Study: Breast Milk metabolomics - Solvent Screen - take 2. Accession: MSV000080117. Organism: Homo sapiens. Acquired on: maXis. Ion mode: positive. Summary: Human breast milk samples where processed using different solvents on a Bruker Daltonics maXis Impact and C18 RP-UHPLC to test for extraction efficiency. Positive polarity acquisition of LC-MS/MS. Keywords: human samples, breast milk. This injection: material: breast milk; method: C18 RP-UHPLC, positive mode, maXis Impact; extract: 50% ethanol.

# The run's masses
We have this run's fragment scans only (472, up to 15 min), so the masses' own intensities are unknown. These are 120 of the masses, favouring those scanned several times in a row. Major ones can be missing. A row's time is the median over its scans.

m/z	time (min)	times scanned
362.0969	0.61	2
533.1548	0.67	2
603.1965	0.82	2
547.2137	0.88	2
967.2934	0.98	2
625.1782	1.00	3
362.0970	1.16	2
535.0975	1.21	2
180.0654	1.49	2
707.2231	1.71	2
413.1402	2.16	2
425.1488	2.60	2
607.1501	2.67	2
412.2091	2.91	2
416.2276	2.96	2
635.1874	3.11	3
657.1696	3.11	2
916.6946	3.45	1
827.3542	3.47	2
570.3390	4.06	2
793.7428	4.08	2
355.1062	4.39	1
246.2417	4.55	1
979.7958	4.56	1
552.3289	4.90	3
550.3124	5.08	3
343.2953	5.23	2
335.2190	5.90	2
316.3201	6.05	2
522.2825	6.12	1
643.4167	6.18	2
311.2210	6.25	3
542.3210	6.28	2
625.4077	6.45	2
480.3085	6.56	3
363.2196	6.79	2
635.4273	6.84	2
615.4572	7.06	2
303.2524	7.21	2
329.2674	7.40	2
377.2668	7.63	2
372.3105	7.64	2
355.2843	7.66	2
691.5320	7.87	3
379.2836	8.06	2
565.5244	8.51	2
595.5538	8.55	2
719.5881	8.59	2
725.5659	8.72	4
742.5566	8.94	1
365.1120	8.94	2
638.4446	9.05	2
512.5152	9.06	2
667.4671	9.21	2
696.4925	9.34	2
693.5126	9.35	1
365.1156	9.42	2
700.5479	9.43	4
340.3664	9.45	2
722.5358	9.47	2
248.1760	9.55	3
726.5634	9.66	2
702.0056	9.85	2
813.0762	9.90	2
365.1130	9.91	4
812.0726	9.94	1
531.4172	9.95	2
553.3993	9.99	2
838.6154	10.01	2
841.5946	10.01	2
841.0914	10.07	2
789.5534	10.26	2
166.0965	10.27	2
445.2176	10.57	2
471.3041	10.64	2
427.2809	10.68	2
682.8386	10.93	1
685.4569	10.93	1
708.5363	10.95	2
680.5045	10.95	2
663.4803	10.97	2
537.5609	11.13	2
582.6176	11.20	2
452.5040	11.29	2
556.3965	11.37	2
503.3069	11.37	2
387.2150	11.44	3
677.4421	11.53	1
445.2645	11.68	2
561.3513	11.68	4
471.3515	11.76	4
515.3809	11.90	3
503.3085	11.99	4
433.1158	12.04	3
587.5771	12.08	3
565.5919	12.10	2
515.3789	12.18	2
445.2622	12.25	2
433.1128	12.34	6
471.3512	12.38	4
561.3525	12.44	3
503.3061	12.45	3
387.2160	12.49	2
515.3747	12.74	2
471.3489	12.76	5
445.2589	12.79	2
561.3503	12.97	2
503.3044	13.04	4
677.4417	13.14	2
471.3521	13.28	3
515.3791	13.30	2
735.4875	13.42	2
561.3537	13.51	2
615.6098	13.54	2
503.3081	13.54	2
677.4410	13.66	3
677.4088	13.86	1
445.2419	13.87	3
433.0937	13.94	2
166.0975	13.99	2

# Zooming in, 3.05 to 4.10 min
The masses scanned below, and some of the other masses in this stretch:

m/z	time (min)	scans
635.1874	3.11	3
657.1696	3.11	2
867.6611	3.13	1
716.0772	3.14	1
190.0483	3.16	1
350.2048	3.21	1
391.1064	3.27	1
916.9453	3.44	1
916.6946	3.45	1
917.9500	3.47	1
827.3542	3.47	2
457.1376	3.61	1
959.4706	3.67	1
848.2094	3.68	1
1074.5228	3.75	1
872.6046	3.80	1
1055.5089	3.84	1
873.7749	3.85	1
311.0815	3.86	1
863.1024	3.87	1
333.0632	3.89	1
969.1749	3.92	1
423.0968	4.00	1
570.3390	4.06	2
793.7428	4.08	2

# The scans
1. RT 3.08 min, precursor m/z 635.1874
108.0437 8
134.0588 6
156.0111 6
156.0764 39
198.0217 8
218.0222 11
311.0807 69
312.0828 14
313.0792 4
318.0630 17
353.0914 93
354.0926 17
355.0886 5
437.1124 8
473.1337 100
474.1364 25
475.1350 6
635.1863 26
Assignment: Likely COc1cc(NS(=O)(=O)c2ccc(NC3OC(CO)C(OC4OC(CO)C(O)C(O)C4O)C(O)C3O)cc2)nc(OC)n1 or a close isomer (C24H34N4O14S, [M+H]+).
Annotated peaks:
- 108.0437 C6H6NO+
- 156.0111 C6H6NO2S+
- 156.0764 C6H10N3O2+
- 198.0217 C8H8NO3S+
- 311.0807 C12H15N4O4S+
- 473.1337 C18H25N4O9S+
- 635.1863 C24H35N4O14S+ precursor

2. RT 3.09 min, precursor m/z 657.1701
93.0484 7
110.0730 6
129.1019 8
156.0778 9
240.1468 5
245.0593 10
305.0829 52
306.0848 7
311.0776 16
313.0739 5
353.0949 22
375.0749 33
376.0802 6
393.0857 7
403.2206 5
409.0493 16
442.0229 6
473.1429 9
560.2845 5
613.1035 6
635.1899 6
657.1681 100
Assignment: Comes out with scan 1, and together they fit one molecule, C24H34N4O14S, as [M+H]+ there and [M+Na]+ here. Tentatively COc1cc(NS(=O)(=O)c2ccc(NC3OC(CO)C(OC4OC(CO)C(O)C(O)C4O)C(O)C3O)cc2)nc(OC)n1 or a related isomer (C24H34N4O14S, [M+Na]+). This ion alone may not settle the call.
Annotated peaks:
- 93.0484 C2H9N2S+
- 129.1019 C6H13N2O+
- 613.1035 C21H26N4NaO14S+ (C3H8 lost)
- 657.1681 C24H34N4NaO14S+ precursor

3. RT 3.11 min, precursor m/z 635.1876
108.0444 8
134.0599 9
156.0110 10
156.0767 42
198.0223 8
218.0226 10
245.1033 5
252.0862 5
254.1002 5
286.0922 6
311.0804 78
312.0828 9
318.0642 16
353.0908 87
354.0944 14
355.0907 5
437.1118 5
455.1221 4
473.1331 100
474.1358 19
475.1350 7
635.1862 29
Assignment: Likely COc1cc(NS(=O)(=O)c2ccc(NC3OC(CO)C(OC4OC(CO)C(O)C(O)C4O)C(O)C3O)cc2)nc(OC)n1 or a close isomer (C24H34N4O14S, [M+H]+).
Annotated peaks:
- 108.0444 C6H6NO+
- 134.0599 C8H8NO+
- 156.0110 C6H6NO2S+
- 156.0767 C6H10N3O2+
- 311.0804 C12H15N4O4S+
- 455.1221 C18H23N4O8S+
- 473.1331 C18H25N4O9S+
- 635.1862 C24H35N4O14S+ precursor

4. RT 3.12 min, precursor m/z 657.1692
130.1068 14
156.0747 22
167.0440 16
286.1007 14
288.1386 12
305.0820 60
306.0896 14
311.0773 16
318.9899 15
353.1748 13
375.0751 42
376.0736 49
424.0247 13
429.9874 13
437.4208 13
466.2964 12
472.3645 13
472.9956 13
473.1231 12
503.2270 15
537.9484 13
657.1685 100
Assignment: Elutes with scan 1, and together they fit one molecule, C24H34N4O14S, as [M+H]+ there and [M+Na]+ here. Tentatively COc1cc(NS(=O)(=O)c2ccc(NC3OC(CO)C(OC4OC(CO)C(O)C(O)C4O)C(O)C3O)cc2)nc(OC)n1 or a related isomer (C24H34N4O14S, [M+Na]+). This ion alone may not settle the call.
Annotated peaks:
- 156.0747 C4H11N3NaO2+
- 472.9956 C15H14NaO14S+
- 657.1685 C24H34N4NaO14S+ precursor

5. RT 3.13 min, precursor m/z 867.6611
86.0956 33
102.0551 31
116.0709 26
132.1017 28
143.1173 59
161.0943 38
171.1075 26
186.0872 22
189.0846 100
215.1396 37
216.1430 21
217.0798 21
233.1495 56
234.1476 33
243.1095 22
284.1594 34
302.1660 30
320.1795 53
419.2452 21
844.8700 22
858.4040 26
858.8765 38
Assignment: Small ions: 116.0709 C5H10NO2+, 102.0551 C4H8NO2+, 86.0956 C5H12N+. Commonly read as 86.0956 (leucine or isoleucine immonium), though other structures fit.

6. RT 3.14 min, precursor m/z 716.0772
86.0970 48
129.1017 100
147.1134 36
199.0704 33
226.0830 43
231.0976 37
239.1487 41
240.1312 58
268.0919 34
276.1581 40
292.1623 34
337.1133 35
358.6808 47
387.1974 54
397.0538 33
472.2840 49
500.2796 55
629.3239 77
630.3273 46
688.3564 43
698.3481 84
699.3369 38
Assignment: Small ions: 86.0970 C5H12N+. Commonly read as 86.0970 (leucine or isoleucine immonium), though other structures fit.

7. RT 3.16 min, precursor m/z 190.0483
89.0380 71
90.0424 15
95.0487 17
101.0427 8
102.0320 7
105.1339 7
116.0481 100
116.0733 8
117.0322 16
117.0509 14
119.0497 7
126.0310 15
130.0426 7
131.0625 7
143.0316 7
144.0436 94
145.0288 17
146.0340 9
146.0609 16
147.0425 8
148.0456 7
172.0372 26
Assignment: C10H8NO3+; most likely C10H7NO3 as [M+H]+. No structure assigned.
Annotated peaks:
- 89.0380 C7H5+
- 102.0320 C7H4N+ (C3H4O3 lost)
- 116.0481 C8H6N+ (C2H2O3 lost)
- 117.0322 C8H5O+ (C2H3NO2 lost)
- 119.0497 C8H7O+ (C2HNO2 lost)
- 144.0436 C9H6NO+ (CH2O2 lost)
- 145.0288 C9H5O2+ (CH3NO lost)
- 146.0609 C9H8NO+ (CO2 lost)
- 147.0425 C9H7O2+ (HNCO lost)
- 172.0372 C10H6NO2+ (H2O lost)

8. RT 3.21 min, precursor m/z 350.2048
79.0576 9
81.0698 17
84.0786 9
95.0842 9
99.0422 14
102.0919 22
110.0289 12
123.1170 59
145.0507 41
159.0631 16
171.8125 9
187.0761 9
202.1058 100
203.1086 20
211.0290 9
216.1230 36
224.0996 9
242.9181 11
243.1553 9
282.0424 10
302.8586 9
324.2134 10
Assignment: Tentatively Phe-Ala-Leu, CC(C)CC(NC(=O)C(C)NC(=O)C(N)Cc1ccccc1)C(=O)O or a related isomer (C18H27N3O4, [M+H]+). The call may need more than this one scan.
Annotated peaks:
- 81.0698 C6H9+
- 95.0842 C7H11+
- 102.0919 C5H12NO+
- 123.1170 C9H15+
- 145.0507 C6H9O4+
- 187.0761 C12H11O2+
- 202.1058 C9H16NO4+
- 216.1230 C10H18NO4+

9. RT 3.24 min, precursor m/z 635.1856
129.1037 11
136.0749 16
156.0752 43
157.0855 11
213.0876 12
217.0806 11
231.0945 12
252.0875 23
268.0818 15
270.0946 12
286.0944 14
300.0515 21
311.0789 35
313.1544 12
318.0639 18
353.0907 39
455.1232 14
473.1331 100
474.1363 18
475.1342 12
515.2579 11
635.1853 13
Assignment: Tentatively COc1cc(NS(=O)(=O)c2ccc(NC3OC(CO)C(OC4OC(CO)C(O)C(O)C4O)C(O)C3O)cc2)nc(OC)n1 or a related isomer (C24H34N4O14S, [M+H]+). A better scan would help confirm this.
Annotated peaks:
- 129.1037 C6H13N2O+
- 136.0749 C8H10NO+
- 156.0752 C6H10N3O2+
- 157.0855 C8H13O3+
- 213.0876 C9H13N2O4+
- 455.1232 C18H23N4O8S+
- 473.1331 C18H25N4O9S+
- 635.1853 C24H35N4O14S+ precursor

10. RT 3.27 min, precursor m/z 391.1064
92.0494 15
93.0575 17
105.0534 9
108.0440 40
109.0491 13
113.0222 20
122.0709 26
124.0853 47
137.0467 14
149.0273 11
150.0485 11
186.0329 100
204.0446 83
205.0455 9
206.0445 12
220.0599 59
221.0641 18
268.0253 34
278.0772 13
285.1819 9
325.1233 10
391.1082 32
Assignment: C17H19N4O5S+; most likely C17H18N4O5S as [M+H]+. No structure assigned. Class: Benzene and substituted derivatives.
Annotated peaks:
- 92.0494 C6H6N+
- 105.0534 C4H9O3+
- 108.0440 C6H6NO+
- 113.0222 C5H5O3+
- 122.0709 C6H8N3+
- 124.0853 C6H10N3+
- 137.0467 C5H5N4O+
- 149.0273 C5H9O3S+
- 206.0445 C10H8NO4+
- 220.0599 C11H10NO4+
- 391.1082 C17H19N4O5S+ precursor

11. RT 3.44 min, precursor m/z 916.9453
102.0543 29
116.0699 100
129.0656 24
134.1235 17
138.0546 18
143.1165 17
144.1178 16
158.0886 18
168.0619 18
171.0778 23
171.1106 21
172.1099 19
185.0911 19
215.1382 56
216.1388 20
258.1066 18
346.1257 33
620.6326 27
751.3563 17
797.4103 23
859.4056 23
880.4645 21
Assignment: Small ions: 116.0699 C5H10NO2+, 102.0543 C4H8NO2+.

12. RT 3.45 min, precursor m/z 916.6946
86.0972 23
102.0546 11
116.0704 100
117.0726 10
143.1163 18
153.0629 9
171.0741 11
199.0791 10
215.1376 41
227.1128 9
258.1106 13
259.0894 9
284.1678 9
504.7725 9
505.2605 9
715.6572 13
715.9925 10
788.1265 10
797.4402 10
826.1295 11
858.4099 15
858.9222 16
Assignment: Small ions: 116.0704 C5H10NO2+, 102.0546 C4H8NO2+, 86.0972 C5H12N+. Commonly read as 86.0972 (leucine or isoleucine immonium), though other structures fit.

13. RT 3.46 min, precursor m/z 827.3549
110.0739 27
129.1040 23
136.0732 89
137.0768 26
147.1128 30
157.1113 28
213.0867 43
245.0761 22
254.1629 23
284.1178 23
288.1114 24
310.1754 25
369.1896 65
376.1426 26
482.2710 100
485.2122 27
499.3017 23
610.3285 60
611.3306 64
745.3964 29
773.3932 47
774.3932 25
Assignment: Unknown.

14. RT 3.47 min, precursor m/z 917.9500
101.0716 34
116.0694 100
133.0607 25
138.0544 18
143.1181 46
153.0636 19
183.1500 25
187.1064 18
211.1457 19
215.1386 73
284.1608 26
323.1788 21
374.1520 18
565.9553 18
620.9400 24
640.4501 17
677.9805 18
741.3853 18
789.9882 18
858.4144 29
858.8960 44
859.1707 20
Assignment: Small ions: 116.0694 C5H10NO2+, 101.0716 C4H9N2O+.

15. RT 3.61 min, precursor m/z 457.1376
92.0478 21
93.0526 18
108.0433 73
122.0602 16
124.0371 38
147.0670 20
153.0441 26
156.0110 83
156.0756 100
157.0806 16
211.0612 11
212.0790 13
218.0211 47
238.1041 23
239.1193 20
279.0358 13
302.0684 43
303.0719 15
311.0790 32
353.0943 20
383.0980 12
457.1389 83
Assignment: C18H25N4O8S+; most likely C18H24N4O8S as [M+H]+. No structure assigned.
Annotated peaks:
- 92.0478 C6H6N+
- 108.0433 C6H6NO+
- 122.0602 C7H8NO+
- 147.0670 C7H7N4+
- 156.0110 C6H6NO2S+
- 156.0756 C6H10N3O2+
- 238.1041 C7H16N3O6+
- 279.0358 C10H7N4O6+
- 383.0980 C15H19N4O6S+ (C3H6O2 lost)
- 457.1389 C18H25N4O8S+ precursor
Candidates for C18H24N4O8S [M+H]+, with the chance of each:
- COc1cc(NS(=O)(=O)c2ccc(NC3OC(C)C(O)C(O)C3O)cc2)nc(OC)n1 (in silico): 0.22
- something else: 0.78

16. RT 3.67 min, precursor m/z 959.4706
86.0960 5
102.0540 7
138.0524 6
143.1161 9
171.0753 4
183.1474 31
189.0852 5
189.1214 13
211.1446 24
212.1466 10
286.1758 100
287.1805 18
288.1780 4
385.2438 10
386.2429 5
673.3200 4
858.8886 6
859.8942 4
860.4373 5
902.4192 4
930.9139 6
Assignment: Small ions: 102.0540 C4H8NO2+, 86.0960 C5H12N+.

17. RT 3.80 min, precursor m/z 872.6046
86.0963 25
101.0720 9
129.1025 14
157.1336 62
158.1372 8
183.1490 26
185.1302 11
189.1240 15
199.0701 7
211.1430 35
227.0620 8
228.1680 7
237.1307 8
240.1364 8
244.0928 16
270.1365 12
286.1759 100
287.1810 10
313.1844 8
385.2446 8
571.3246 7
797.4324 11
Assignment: Small ions: 101.0720 C4H9N2O+, 86.0963 C5H12N+. Commonly read as 86.0963 (leucine or isoleucine immonium), though other structures fit.

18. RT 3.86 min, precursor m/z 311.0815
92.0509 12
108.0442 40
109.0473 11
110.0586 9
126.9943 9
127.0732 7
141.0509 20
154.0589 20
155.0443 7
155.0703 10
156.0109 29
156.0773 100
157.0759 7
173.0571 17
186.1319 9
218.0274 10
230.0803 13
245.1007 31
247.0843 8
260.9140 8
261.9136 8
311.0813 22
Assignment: Composition C12H15N4O4S+; not identified further.
Annotated peaks:
- 92.0509 C6H6N+
- 108.0442 C6H6NO+
- 126.9943 C4H3N2OS+
- 155.0443 C6H7N2O3+
- 155.0703 C8H11O3+
- 156.0109 C6H6NO2S+
- 156.0773 C6H10N3O2+
- 157.0759 C10H9N2+
- 173.0571 C6H9N2O4+
- 218.0274 C11H8NO2S+ (CH7N3O2 lost)
- 245.1007 C12H13N4O2+ (H2O2S lost)
- 311.0813 C12H15N4O4S+ precursor

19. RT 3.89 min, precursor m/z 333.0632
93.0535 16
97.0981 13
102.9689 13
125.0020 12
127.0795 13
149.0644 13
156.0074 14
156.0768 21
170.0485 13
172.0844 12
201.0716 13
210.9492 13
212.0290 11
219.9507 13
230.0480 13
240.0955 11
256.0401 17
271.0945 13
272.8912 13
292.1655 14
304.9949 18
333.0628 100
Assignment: Tentatively Sulfadimethoxine, COc1cc(NS(=O)(=O)c2ccc(N)cc2)nc(OC)n1 (C12H14N4O4S, [M+Na]+). This ion alone may not settle the call.
Annotated peaks:
- 93.0535 C3H9O3+
- 172.0844 C8H11N3Na+
- 212.0290 C11H6N3S+
- 240.0955 C10H14N3O4+ (C2NNaS lost)
- 333.0628 C12H14N4NaO4S+ precursor

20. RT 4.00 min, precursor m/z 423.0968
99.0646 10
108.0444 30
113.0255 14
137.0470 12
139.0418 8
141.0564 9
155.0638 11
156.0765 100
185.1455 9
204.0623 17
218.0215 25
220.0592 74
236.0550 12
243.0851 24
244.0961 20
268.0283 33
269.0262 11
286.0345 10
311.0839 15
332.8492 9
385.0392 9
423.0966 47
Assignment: Small ions: 99.0646 C3H7N4+. Candidate ion formulas, none certain: C17H19N4O7S+, score 0.13.

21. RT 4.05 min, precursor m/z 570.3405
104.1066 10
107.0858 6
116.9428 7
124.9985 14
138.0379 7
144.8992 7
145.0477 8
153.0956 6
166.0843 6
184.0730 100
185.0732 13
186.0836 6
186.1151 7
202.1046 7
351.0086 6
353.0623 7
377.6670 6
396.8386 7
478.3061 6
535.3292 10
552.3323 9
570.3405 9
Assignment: Small ions: 107.0858 C8H11+, 104.1066 C5H14NO+.

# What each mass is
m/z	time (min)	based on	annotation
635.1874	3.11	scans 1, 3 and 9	likely COc1cc(NS(=O)(=O)c2ccc(NC3OC(CO)C(OC4OC(CO)C(O)C(O)C4O)C(O)C3O)cc2)nc(OC)n1 or an isomer, C24H34N4O14S [M+H]+
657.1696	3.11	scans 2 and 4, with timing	probably [M+Na]+ of the molecule that gives 635.1874 (C24H34N4O14S)
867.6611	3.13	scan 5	unassigned
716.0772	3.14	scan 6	unassigned
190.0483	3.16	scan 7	probably C10H7NO3 [M+H]+
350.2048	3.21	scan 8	tentatively Phe-Ala-Leu or an isomer, C18H27N3O4 [M+H]+
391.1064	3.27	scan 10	probably C17H18N4O5S [M+H]+
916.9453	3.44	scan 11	unassigned
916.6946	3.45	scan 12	unassigned
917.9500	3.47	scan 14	unassigned
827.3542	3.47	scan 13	unassigned
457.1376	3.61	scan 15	probably C18H24N4O8S [M+H]+
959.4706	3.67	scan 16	unassigned
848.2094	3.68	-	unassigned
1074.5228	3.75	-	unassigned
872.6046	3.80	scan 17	unassigned
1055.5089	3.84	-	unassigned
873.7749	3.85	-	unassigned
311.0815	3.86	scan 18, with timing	probably [M+H]+ of the molecule that gives 333.0632 (tentatively Sulfadimethoxine), often an added standard
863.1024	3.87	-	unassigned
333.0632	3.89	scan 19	tentatively Sulfadimethoxine, C12H14N4O4S [M+Na]+, often an added standard
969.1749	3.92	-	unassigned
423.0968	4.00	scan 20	unassigned
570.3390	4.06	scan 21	unassigned
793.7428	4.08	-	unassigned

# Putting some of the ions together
- At 3.11 min, 2 masses probably come from one molecule, likely COc1cc(NS(=O)(=O)c2ccc(NC3OC(CO)C(OC4OC(CO)C(O)C(O)C4O)C(O)C3O)cc2)nc(OC)n1 or an isomer (C24H34N4O14S): 635.1874 [M+H]+ and 657.1696 [M+Na]+.
- At 3.89 min, 2 masses probably come from one molecule, tentatively Sulfadimethoxine (C12H14N4O4S), often an added standard: 333.0632 [M+Na]+ and 311.0815 [M+H]+.